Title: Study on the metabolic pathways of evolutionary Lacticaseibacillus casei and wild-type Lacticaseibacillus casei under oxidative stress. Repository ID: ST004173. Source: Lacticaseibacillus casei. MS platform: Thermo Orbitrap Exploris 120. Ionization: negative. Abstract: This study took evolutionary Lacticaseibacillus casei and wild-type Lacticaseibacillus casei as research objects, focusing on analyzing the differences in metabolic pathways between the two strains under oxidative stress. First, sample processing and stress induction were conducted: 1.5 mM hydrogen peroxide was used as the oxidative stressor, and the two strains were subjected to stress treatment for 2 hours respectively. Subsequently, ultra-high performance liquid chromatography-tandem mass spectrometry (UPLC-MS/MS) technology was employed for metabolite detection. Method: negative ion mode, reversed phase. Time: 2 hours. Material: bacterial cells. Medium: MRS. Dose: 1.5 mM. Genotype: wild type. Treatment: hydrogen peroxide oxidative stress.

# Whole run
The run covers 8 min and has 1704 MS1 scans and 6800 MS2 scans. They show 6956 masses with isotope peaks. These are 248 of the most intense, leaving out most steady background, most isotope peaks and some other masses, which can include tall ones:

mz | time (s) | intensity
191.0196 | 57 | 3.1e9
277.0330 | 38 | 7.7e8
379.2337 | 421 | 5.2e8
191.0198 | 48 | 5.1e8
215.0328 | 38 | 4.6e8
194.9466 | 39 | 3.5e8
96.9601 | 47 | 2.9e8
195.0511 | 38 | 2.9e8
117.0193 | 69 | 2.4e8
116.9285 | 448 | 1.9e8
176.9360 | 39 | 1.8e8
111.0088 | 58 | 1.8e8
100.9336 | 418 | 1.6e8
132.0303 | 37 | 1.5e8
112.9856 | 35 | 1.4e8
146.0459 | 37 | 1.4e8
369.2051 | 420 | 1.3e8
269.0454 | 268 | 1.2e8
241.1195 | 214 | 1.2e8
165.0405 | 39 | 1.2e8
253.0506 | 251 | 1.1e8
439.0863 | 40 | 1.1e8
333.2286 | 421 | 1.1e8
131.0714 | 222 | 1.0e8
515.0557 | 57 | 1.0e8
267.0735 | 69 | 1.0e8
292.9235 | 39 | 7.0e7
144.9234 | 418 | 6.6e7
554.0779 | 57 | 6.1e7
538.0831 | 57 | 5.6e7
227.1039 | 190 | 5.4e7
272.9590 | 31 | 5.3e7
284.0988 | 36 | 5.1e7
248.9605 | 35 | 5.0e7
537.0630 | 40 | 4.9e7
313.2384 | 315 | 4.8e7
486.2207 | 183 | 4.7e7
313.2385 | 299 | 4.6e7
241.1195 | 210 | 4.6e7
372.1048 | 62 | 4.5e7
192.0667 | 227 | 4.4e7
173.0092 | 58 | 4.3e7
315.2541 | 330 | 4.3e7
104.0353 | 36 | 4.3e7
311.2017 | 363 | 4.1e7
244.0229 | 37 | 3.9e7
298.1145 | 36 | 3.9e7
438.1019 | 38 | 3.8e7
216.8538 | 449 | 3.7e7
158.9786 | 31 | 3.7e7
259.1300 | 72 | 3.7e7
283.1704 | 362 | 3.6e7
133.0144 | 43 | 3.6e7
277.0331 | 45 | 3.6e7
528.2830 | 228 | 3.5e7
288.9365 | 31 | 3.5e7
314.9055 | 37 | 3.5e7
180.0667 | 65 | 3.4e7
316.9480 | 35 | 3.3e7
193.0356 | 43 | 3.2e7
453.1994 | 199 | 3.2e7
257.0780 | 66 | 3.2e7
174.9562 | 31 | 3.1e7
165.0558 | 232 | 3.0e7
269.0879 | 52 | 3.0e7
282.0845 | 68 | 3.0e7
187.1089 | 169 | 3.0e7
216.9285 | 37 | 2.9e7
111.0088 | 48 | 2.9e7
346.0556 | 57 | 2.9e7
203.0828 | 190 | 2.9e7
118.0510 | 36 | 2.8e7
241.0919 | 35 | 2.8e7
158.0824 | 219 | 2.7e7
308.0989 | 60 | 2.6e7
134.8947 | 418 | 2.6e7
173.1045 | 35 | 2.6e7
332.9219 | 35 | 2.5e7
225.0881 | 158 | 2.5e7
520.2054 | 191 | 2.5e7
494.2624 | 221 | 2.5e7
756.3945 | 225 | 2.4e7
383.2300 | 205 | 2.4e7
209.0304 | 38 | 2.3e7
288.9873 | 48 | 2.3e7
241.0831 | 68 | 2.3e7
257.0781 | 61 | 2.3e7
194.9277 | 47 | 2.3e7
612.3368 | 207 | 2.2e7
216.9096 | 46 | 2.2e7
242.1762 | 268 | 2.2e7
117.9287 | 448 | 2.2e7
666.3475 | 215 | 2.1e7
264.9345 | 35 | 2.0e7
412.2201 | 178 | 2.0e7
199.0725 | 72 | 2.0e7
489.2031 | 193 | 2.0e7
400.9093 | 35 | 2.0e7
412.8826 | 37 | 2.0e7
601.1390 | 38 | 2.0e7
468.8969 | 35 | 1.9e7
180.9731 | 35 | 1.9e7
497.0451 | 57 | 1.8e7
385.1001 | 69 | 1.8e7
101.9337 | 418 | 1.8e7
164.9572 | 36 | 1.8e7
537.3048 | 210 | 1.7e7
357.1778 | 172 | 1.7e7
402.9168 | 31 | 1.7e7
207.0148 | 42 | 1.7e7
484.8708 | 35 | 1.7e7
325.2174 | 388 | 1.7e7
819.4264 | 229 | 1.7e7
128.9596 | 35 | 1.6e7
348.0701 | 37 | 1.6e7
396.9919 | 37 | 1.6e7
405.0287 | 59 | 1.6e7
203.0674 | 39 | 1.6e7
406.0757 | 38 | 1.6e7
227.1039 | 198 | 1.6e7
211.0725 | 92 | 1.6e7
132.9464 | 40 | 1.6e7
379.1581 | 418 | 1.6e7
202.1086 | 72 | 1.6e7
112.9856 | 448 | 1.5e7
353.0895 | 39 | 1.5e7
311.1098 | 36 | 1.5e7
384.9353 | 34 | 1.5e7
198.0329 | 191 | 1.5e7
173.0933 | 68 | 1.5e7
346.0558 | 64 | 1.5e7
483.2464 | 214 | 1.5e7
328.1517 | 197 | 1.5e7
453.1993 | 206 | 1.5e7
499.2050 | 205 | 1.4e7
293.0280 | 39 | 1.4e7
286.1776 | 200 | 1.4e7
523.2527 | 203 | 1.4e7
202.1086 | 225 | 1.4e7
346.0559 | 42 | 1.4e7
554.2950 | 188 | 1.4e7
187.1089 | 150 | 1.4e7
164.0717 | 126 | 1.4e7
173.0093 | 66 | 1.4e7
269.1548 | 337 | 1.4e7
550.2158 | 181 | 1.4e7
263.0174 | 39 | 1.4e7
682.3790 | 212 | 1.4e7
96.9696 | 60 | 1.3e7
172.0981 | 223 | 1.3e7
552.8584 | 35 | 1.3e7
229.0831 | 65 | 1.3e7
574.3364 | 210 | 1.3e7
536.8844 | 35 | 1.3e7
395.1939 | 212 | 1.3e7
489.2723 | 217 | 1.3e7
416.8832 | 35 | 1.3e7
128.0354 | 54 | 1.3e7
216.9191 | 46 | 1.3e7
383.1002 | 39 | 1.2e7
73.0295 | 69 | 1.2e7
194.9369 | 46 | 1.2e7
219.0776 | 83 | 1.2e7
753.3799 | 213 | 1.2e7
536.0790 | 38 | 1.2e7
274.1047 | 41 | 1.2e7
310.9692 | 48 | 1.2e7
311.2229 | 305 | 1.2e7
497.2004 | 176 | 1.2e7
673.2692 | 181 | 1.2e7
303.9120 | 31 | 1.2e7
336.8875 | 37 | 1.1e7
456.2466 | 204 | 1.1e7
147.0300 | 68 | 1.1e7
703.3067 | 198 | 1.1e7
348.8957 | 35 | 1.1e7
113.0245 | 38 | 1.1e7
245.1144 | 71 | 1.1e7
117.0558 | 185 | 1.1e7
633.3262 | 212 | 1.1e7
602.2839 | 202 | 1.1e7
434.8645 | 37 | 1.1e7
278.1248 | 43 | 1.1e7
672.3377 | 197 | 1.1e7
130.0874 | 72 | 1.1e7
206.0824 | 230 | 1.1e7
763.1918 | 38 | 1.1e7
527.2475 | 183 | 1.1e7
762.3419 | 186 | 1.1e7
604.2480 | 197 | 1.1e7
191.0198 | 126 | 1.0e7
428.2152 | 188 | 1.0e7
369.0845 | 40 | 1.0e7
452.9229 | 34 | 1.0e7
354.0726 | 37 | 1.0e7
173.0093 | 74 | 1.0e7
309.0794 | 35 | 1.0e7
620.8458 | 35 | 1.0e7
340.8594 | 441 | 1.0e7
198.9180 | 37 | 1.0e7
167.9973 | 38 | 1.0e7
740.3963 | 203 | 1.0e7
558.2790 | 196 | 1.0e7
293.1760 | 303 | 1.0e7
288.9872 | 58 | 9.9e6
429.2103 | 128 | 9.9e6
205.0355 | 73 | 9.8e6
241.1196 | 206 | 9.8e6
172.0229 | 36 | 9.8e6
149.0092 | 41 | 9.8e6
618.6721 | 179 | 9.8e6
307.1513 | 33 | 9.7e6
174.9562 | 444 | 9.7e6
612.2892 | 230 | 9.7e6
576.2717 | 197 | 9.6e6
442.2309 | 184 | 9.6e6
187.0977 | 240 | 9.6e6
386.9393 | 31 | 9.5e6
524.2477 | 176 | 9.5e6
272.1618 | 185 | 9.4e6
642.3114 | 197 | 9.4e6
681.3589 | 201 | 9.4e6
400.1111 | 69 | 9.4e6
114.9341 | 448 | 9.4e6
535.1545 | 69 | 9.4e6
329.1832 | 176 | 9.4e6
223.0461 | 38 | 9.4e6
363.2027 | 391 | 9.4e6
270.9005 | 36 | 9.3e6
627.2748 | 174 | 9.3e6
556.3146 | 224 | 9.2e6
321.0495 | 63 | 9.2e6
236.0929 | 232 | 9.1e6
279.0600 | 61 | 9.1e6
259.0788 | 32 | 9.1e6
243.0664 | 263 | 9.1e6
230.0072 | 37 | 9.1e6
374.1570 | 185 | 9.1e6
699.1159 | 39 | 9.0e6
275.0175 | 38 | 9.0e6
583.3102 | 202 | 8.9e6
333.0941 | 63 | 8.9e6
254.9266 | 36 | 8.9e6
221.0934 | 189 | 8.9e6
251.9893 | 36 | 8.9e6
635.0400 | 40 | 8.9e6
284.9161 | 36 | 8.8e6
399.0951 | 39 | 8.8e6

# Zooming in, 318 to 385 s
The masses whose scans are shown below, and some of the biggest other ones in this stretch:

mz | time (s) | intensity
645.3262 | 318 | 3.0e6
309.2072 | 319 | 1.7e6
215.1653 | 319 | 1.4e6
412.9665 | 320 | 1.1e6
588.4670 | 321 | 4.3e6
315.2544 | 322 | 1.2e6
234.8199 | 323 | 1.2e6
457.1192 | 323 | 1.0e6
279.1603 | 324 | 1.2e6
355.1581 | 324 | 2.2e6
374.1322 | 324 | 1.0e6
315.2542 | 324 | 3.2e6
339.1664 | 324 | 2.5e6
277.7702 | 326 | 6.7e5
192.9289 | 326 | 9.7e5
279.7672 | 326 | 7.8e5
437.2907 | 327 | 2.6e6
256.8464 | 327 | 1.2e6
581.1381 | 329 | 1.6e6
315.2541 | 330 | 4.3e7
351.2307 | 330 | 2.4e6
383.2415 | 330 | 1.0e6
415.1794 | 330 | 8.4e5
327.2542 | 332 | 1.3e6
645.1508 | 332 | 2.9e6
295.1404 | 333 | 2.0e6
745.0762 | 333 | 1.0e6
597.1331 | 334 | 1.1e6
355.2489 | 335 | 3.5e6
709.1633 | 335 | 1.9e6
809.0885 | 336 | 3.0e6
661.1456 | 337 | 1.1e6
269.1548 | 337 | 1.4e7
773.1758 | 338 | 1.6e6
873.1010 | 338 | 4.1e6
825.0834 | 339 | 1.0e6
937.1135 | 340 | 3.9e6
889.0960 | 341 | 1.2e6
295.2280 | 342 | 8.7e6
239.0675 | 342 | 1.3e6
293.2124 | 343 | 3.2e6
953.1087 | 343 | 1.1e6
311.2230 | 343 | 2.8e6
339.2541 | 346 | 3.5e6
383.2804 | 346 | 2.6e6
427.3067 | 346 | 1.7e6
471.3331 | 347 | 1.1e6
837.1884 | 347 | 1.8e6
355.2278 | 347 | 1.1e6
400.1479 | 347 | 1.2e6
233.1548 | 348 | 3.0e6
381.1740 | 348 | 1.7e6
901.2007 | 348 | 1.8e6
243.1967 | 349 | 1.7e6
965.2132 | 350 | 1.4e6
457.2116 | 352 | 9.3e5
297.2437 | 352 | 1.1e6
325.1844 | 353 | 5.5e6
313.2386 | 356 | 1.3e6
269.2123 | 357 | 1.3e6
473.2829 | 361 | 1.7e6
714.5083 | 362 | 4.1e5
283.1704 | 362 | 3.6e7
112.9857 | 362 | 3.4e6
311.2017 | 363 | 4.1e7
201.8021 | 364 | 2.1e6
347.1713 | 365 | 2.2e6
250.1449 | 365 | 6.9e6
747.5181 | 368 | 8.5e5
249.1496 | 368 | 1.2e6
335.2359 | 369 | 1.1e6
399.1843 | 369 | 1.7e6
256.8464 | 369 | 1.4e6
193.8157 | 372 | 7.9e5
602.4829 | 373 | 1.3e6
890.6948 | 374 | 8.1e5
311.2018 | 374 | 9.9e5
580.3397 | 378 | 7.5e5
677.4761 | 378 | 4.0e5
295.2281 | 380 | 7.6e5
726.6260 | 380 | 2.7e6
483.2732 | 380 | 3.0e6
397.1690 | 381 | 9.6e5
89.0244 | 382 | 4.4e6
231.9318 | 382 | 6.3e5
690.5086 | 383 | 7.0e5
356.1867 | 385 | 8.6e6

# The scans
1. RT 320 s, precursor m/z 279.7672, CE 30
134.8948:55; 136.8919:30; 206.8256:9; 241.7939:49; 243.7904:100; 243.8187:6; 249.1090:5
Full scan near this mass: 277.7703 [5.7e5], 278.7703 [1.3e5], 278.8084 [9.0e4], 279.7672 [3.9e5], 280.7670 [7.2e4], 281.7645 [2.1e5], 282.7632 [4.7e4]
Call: Likely inorganic or metal-containing ion.

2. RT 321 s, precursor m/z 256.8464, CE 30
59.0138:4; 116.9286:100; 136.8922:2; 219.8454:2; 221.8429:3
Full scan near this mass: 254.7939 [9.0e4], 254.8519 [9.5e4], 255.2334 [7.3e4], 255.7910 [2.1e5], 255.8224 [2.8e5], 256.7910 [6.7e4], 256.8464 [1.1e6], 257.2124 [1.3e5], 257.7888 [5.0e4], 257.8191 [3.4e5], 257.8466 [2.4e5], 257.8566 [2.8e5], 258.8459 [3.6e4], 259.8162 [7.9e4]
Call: Likely inorganic or metal-containing ion.

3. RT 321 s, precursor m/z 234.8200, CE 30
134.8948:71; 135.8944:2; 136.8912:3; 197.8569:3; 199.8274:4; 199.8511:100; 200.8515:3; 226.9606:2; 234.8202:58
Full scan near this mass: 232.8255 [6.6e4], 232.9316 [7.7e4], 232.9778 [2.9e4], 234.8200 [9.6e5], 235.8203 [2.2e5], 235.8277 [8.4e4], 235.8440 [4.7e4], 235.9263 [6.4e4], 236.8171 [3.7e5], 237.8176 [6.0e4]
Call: Likely inorganic or metal-containing ion.

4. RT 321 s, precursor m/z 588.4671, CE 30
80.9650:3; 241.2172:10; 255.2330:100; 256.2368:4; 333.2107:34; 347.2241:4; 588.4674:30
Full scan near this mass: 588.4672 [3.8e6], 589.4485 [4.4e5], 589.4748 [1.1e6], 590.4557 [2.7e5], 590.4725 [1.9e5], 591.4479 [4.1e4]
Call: Tentative composition C33H66NO5S-.
Structure candidates for C33H67NO5S [M-H]-, most likely first: 2-(hexadecanoylamino)-3-hydroxyheptadecane-1-sulfonic acid, CCCCCCCCCCCCCCCC(=O)NC(CS(=O)(=O)O)C(O)CCCCCCCCCCCCCC, p=0.21; not listed, p=0.79
Assigned peaks: 241.2172 C15H29O2-; 255.2330 C16H31O2-; 333.2107 C17H33O4S-; 588.4674 C33H66NO5S- (precursor)

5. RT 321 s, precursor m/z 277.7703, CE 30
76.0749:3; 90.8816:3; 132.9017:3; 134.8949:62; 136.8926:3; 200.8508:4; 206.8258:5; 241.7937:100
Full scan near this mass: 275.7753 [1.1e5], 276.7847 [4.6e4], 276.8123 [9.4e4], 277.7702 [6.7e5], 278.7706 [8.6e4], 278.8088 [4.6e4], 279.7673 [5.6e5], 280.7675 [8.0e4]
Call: Likely inorganic or metal-containing ion.

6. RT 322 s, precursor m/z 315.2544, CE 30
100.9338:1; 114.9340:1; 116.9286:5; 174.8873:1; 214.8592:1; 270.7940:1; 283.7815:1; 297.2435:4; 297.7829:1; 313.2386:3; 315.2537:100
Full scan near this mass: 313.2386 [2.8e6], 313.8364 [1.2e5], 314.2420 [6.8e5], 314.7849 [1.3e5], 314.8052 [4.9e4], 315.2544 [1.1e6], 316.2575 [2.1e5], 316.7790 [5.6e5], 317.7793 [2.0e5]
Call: Ion C18H35O4-, likely [M-H]- of C18H36O4; structure open.

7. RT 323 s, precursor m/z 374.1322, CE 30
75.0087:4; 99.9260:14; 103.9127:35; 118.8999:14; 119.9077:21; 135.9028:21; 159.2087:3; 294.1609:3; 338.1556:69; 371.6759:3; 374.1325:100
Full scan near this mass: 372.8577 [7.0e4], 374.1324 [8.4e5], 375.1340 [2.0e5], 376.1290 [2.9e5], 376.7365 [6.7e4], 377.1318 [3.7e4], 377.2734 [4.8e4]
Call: Neutral losses: HCl to 338.1556. Low-mass fragments fit 75.0087 C2H3O3-. No formula scored well. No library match.

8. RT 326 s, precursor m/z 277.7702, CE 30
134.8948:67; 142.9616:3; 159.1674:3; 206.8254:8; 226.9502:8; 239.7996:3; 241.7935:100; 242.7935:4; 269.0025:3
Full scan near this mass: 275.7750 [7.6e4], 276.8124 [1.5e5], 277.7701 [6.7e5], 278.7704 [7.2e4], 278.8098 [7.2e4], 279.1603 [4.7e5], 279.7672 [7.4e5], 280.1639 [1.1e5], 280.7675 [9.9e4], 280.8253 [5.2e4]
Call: Likely inorganic or metal-containing ion.

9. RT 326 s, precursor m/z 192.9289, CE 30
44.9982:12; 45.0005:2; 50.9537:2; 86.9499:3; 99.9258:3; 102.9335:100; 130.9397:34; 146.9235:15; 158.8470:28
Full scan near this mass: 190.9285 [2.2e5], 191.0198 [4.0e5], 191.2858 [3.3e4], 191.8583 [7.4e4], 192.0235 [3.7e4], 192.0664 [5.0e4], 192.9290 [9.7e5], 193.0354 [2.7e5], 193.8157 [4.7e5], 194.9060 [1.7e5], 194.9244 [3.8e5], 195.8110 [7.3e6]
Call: Likely inorganic or metal-containing ion.

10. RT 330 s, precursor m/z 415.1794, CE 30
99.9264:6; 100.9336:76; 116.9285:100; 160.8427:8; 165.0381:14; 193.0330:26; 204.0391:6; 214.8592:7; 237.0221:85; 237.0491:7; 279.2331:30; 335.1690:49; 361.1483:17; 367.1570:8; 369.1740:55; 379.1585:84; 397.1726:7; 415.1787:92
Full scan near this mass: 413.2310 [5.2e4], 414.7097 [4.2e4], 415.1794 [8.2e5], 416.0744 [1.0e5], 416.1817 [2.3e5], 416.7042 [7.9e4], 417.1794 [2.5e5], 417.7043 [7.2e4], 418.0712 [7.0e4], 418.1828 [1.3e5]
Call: Neutral losses: 2 H2O to 379.1585, CH2O2 to 369.1740, 3 H2O to 361.1483. No formula scored well. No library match.

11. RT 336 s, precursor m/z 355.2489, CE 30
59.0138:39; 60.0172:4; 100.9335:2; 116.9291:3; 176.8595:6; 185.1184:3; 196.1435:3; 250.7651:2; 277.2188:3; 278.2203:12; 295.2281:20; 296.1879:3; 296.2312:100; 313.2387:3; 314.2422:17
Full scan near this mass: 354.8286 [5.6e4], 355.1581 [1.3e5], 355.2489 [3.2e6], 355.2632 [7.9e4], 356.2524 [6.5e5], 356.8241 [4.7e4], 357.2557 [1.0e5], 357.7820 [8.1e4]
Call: Composition C20H35O5-; not identified further. Some main peaks are unassigned, so the spectrum may be mixed.

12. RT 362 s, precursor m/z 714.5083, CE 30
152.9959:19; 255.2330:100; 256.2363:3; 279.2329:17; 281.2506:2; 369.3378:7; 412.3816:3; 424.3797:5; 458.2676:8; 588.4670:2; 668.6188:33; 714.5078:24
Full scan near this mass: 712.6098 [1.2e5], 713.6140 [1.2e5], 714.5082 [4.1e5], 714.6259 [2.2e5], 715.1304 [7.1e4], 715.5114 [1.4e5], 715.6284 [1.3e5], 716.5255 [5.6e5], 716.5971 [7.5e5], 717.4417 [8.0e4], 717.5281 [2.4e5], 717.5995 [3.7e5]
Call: Ion C39H73NO8P-, likely [M-H]- of C39H74NO8P; structure open. Class: Glycerophospholipids.
Structure candidates for C39H74NO8P [M-H]-, most likely first: LNAPE 16:0/N-18:2, CCCCCC=CCC=CCCCCCCCC(=O)NCCOP(=O)(O)OCC(O)COC(=O)CCCCCCCCCCCCCCC, p=0.17; CCCC=CCC=CCCCCCCCC(=O)NCCOP(=O)(O)OCC(O)COC(=O)CCCCCCCCCCCCCCCCC, p=0.04; CCCCC=CCC=CCCCCCCCC(=O)NCCOP(=O)(O)OCC(O)COC(=O)CCCCCCCCCCCCCCCC, p=0.04; CCCCCCC=CCC=CCCCCCCCC(=O)NCCOP(=O)(O)OCC(O)COC(=O)CCCCCCCCCCCCCC, p=0.04; not listed, p=0.71
Assigned peaks: 152.9959 C3H6O5P-; 255.2330 C16H31O2-; 279.2329 C18H31O2-; 369.3378 C23H45O3-; 424.3797 C26H50NO3-; 458.2676 C23H41NO6P-; 714.5078 C39H73NO8P- (precursor)

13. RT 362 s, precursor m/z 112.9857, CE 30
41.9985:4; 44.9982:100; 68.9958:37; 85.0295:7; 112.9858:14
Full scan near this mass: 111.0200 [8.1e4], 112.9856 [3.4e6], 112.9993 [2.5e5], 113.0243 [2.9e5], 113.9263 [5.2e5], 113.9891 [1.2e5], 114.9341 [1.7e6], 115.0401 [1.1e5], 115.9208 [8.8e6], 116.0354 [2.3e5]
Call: Composition C2F3O2-; not identified further. Some main peaks are unassigned, so the spectrum may be mixed.

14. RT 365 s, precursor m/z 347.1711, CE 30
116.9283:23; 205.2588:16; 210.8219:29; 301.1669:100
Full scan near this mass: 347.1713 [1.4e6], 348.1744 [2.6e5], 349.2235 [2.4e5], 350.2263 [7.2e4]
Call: Composition C16H27O8-; not identified further.

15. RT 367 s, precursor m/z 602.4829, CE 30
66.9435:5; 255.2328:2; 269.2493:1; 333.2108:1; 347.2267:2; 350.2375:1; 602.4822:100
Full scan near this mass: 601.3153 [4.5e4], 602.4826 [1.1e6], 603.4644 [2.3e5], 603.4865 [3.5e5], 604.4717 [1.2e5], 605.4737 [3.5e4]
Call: Tentative composition C34H68NO5S-.
Structure candidates for C34H69NO5S [M-H]-, most likely first: CCCCCCCCCCCCCCCC(=O)NC(CS(=O)(=O)O)C(O)CCCCCCCCCCCCCCC, p=0.21; not listed, p=0.79
Assigned peaks: 255.2328 C16H31O2-; 269.2493 C17H33O2-; 333.2108 C17H33O4S-; 347.2267 C18H35O4S-; 350.2375 C17H36NO4S-; 602.4822 C34H68NO5S- (precursor)

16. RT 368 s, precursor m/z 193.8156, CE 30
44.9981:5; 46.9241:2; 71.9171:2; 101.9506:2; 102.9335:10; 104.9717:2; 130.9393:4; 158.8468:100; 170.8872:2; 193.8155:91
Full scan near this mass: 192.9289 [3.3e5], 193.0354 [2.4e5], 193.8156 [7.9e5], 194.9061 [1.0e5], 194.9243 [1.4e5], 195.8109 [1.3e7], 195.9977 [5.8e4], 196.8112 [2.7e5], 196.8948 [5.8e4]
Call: Likely inorganic or metal-containing ion.

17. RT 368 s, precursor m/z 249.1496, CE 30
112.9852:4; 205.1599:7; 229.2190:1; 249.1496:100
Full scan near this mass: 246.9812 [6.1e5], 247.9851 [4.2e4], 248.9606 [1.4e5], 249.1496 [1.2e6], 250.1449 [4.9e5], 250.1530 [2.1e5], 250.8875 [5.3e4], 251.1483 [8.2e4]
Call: Ion C15H21O3-, likely [M-H]- of C15H22O3; structure open.
Structure candidates for C15H22O3 [M-H]-, most likely first: 3,5-Di-Tert-Butyl-4-Hydroxybenzoic Acid, CC(C)(C)c1cc(C(=O)O)cc(C(C)(C)C)c1O, p=0.10; not listed, p=0.90
Assigned peaks: 205.1599 C14H21O- loss of CO2; 249.1496 C15H21O3- (precursor)

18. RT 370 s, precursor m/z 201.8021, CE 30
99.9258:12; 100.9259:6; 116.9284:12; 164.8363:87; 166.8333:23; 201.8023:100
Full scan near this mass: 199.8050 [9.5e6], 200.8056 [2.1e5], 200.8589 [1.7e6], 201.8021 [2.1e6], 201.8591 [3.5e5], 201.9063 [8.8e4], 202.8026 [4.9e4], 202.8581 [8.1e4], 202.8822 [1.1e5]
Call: Likely inorganic or metal-containing ion.

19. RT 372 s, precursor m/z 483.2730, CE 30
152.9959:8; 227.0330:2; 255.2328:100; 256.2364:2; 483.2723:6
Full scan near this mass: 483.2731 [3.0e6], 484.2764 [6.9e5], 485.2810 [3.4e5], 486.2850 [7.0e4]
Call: Fragments are those of a lysophosphatidylglycerol. Mass fits LPG 16:0, C22H45O9P, as [M-H]-.
Assigned peaks: 152.9959 C3H6O5P-; 255.2328 C16H31O2-; 483.2723 C22H44O9P- (precursor)

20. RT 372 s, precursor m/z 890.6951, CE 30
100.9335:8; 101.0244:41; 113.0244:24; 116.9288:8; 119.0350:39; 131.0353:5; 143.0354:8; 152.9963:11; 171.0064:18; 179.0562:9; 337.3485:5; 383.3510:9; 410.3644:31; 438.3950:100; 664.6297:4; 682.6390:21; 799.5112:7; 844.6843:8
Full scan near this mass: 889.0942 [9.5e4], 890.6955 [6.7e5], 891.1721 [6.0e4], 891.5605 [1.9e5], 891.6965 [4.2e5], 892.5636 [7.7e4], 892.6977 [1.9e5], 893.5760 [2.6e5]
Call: Composition C49H96NO12-; not identified further.
Assigned peaks: 101.0244 C4H5O3-; 113.0244 C5H5O3-; 119.0350 C4H7O4-; 131.0353 C5H7O4-; 143.0354 C6H7O4-; 179.0562 C6H11O6-; 337.3485 C23H45O-; 410.3644 C25H48NO3-; 438.3950 C27H52NO3-

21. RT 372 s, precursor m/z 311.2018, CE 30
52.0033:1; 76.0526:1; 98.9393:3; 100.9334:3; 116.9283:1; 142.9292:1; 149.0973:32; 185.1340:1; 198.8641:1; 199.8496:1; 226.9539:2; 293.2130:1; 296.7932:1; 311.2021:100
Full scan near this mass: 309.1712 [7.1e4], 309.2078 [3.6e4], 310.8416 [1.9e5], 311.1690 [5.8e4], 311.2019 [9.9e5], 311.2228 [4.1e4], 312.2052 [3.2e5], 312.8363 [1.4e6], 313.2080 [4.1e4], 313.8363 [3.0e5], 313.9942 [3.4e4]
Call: Ion C21H27O2-, likely [M-H]- of C21H28O2; structure open. Class: Benzene and substituted derivatives.
Structure candidates for C21H28O2 [M-H]-, most likely first: 2-[(3,5-diethyl-2-hydroxyphenyl)methyl]-4,6-diethylphenol, CCc1cc(CC)c(O)c(Cc2cc(CC)cc(CC)c2O)c1, p=0.10; 4-tert-butyl-2-[(5-tert-butyl-2-hydroxyphenyl)methyl]phenol, CC(C)(C)c1ccc(O)c(Cc2cc(C(C)(C)C)ccc2O)c1, p=0.07; 2-tert-butyl-6-[(3-tert-butyl-2-hydroxyphenyl)methyl]phenol, CC(C)(C)c1cccc(Cc2cccc(C(C)(C)C)c2O)c1O, p=0.05; 2-tert-butyl-4-[(3-tert-butyl-4-hydroxyphenyl)methyl]phenol, CC(C)(C)c1cc(Cc2ccc(O)c(C(C)(C)C)c2)ccc1O, p=0.04; Cc1cc(O)c(C(C)C)cc1Cc1cc(C(C)C)c(O)cc1C, p=0.04; not listed, p=0.70
Assigned peaks: 149.0973 C10H13O- loss of C11H14O; 311.2021 C21H27O2- (precursor)

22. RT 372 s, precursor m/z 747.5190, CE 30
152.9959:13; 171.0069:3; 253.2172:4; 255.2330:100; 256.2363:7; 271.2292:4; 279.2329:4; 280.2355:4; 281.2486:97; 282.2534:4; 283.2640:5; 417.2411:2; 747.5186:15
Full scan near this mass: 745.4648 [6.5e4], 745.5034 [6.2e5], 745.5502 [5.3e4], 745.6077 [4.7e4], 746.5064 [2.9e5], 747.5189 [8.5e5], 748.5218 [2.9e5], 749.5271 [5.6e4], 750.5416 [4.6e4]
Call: [M-H]- of PG 16:0_18:1, C40H77O10P (rule-based lipid annotation). Double-bond positions are not determined.
Assigned peaks: 152.9959 C3H6O5P-; 255.2330 C16H31O2-; 279.2329 C18H31O2-; 281.2486 C18H33O2-; 283.2640 C18H35O2-; 747.5186 C40H76O10P- (precursor)

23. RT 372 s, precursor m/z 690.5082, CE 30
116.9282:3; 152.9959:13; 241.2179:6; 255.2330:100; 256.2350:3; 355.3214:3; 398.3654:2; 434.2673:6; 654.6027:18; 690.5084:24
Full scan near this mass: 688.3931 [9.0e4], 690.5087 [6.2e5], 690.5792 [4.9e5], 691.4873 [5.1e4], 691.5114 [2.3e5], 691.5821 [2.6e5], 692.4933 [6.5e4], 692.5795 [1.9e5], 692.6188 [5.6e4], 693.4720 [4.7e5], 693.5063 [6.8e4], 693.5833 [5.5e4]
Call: Composition C37H73NO8P-; not identified further. Class: Glycerophospholipids.
Assigned peaks: 152.9959 C3H6O5P-; 241.2179 C15H29O2-; 255.2330 C16H31O2-; 434.2673 C21H41NO6P-; 690.5084 C37H73NO8P- (precursor)

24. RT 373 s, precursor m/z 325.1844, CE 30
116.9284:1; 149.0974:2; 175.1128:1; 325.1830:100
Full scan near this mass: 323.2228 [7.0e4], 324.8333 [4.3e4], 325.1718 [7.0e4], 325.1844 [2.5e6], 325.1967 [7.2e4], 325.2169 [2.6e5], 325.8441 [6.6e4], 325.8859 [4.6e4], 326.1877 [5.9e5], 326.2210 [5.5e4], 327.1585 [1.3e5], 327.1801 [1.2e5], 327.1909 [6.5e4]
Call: Composition C18H29O3S-; not identified further.
Assigned peaks: 149.0974 C10H13O- loss of C8H16O2S; 175.1128 C12H15O- loss of C6H14O2S; 325.1830 C18H29O3S- (precursor)

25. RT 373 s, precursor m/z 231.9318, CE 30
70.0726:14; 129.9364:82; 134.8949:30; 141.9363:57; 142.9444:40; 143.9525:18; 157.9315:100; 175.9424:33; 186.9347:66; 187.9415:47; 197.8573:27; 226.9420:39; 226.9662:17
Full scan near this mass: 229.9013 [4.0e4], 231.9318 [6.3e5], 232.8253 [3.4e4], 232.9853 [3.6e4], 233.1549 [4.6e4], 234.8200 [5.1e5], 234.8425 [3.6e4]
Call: Likely inorganic or metal-containing ion.

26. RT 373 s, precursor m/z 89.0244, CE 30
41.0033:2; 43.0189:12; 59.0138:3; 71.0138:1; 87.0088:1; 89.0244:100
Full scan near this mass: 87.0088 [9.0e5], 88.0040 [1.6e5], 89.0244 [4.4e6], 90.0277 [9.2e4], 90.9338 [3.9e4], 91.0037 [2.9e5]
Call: Composition C3H5O3-; not identified further. May be an in-source fragment.
Assigned peaks: 41.0033 C2HO- loss of CH4O2; 43.0189 C2H3O- loss of CH2O2; 59.0138 C2H3O2- loss of CH2O; 71.0138 C3H3O2- loss of H2O; 89.0244 C3H5O3- (precursor)

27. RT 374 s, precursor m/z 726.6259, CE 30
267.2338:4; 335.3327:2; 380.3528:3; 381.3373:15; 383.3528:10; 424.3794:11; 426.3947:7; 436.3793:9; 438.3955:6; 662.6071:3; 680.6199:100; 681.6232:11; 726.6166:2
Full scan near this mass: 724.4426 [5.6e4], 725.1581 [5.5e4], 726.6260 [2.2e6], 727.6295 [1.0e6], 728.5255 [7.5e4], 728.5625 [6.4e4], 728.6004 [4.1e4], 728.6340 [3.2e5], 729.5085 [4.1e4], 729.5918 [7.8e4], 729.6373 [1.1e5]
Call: Composition C43H84NO7-; not identified further. Class: Sphingolipids.
Assigned peaks: 381.3373 C24H45O3-; 383.3528 C24H47O3-; 424.3794 C26H50NO3-; 426.3947 C26H52NO3-; 436.3793 C27H50NO3-; 438.3955 C27H52NO3-; 680.6199 C42H82NO5- loss of CH2O2

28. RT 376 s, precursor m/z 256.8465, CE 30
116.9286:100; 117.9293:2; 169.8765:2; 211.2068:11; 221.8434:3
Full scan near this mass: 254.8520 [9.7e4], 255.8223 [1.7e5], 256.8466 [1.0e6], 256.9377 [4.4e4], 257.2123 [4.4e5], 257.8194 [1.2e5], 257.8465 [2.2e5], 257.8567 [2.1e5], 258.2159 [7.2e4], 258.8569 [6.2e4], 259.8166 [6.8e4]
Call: Likely inorganic or metal-containing ion.

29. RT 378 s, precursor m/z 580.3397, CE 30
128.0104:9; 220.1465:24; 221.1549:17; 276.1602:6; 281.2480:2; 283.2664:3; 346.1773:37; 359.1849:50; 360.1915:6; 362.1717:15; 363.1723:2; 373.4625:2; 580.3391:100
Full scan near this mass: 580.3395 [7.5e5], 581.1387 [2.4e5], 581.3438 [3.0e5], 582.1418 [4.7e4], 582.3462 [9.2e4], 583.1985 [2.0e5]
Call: Ion C33H46N3O6-, likely [M-H]- of C33H47N3O6; structure open.
Assigned peaks: 128.0104 C3H2N3O3-; 220.1465 C12H18N3O-; 221.1549 C14H21O2-; 276.1602 C16H22NO3-; 281.2480 C18H33O2-; 346.1773 C18H24N3O4-; 359.1849 C19H25N3O4-•; 362.1717 C18H24N3O5-; 580.3391 C33H46N3O6- (precursor)

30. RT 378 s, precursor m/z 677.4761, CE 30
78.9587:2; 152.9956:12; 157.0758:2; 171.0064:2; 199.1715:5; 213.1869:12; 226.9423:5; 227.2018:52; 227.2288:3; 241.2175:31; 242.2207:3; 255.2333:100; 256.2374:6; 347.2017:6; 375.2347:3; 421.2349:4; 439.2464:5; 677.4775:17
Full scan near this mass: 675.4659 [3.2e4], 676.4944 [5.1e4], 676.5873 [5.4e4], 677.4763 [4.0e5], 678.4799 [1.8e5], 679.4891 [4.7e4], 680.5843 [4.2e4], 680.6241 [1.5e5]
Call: Ion C36H70O9P-, likely [M-H]- of C36H71O9P; structure open. Class: Glycerophospholipids.
Assigned peaks: 152.9956 C3H6O5P-; 213.1869 C13H25O2-; 227.2018 C14H27O2-; 241.2175 C15H29O2-; 255.2333 C16H31O2-; 347.2017 C24H27O2-; 439.2464 C20H40O8P-; 677.4775 C36H70O9P- (precursor)

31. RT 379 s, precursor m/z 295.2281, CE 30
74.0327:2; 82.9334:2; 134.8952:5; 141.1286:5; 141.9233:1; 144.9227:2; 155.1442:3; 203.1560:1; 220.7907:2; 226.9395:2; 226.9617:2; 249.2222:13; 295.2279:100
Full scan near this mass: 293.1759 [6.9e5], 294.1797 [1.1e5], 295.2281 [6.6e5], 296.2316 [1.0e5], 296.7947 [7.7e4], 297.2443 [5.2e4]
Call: Neutral losses: CH2O2 to 249.2222. Low-mass fragments fit 155.1442 C10H19O-, 141.1286 C9H17O-. No formula scored well. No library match.

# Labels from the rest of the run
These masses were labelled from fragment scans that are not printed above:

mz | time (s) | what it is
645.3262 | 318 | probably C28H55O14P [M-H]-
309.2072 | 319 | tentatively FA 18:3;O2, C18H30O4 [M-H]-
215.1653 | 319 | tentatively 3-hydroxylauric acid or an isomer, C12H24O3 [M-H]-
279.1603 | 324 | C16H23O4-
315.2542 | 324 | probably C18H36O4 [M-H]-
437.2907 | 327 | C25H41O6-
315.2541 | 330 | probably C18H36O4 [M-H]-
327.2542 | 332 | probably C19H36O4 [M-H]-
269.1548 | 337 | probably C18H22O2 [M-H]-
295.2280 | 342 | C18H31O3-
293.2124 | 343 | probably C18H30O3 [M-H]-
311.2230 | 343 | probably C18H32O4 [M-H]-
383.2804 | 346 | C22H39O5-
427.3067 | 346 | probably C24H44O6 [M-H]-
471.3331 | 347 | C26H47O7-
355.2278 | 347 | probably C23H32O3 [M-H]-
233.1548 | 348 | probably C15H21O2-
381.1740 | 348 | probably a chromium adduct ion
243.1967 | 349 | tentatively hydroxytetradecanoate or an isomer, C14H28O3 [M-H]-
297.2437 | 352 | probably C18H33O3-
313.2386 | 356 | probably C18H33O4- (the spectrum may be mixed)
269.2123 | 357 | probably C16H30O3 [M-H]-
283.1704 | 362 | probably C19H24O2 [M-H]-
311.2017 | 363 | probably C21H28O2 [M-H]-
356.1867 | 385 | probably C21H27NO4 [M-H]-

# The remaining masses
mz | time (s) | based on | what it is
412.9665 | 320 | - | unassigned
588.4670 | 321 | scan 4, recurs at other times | tentatively C33H66NO5S- (perhaps background, or a peak's tail)
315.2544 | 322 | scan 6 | probably C18H36O4 [M-H]-
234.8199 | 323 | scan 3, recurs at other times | probably an inorganic or metal-containing ion (perhaps background, or a peak's tail)
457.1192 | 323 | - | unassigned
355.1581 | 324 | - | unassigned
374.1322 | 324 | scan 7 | unassigned
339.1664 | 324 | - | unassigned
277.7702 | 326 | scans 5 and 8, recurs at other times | probably an inorganic or metal-containing ion (perhaps background, or a peak's tail)
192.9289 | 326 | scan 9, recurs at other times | probably an inorganic or metal-containing ion (perhaps background, or a peak's tail)
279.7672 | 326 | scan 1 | probably an inorganic or metal-containing ion
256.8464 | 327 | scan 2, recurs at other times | probably an inorganic or metal-containing ion (perhaps background, or a peak's tail)
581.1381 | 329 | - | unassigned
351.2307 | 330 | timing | probably [M+Cl]- of the molecule that gives 315.2541 (C18H36O4)
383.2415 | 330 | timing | probably [M-H+HCOONa]- of the molecule that gives 315.2541 (C18H36O4)
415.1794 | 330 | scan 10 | unassigned
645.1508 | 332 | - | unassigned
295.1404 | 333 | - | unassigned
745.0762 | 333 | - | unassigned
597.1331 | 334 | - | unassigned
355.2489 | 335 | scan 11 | probably C20H35O5- (the spectrum may be mixed)
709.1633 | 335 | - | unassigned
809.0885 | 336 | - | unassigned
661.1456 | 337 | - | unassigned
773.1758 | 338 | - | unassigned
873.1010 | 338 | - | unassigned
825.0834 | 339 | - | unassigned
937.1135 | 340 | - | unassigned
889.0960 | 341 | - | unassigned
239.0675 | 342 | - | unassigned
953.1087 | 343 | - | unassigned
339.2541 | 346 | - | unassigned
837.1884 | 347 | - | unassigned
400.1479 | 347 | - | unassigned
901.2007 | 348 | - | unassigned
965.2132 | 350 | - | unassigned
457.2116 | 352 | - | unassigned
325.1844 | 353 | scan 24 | C18H29O3S-
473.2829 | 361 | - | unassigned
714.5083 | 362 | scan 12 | probably C39H74NO8P [M-H]-
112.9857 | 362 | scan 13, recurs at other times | probably C2F3O2- (the spectrum may be mixed) (perhaps background, or a peak's tail)
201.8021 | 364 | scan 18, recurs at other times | probably an inorganic or metal-containing ion (perhaps background, or a peak's tail)
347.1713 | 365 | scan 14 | probably C16H27O8-
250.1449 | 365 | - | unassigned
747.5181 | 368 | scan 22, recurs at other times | PG 16:0_18:1 or its isomer BMP, C40H77O10P [M-H]- (perhaps background, or a peak's tail)
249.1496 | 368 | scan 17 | probably C15H22O3 [M-H]-
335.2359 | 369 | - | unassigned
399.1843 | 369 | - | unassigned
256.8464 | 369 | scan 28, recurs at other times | probably an inorganic or metal-containing ion (perhaps background, or a peak's tail)
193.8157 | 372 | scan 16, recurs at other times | probably an inorganic or metal-containing ion (perhaps background, or a peak's tail)
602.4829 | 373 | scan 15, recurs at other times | tentatively C34H68NO5S- (perhaps background, or a peak's tail)
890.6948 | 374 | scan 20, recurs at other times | C49H96NO12- (perhaps background, or a peak's tail)
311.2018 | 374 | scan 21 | probably C21H28O2 [M-H]-
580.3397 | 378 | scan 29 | probably C33H47N3O6 [M-H]-
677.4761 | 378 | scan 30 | probably C36H71O9P [M-H]-
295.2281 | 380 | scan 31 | unassigned
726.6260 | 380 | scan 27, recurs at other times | C43H84NO7- (perhaps background, or a peak's tail)
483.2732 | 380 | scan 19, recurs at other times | LPG 16:0, C22H45O9P [M-H]- (perhaps background, or a peak's tail)
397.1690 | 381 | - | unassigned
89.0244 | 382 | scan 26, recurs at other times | C3H5O3- (perhaps background, or a peak's tail)
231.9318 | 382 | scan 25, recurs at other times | probably an inorganic or metal-containing ion (perhaps background, or a peak's tail)
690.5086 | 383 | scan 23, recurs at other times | C37H73NO8P- (perhaps background, or a peak's tail)

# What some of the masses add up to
- At 330 s, 3 masses probably come from one molecule, C18H36O4: 315.2541 [M-H]-, 351.2307 [M+Cl]- and 383.2415 [M-H+HCOONa]-.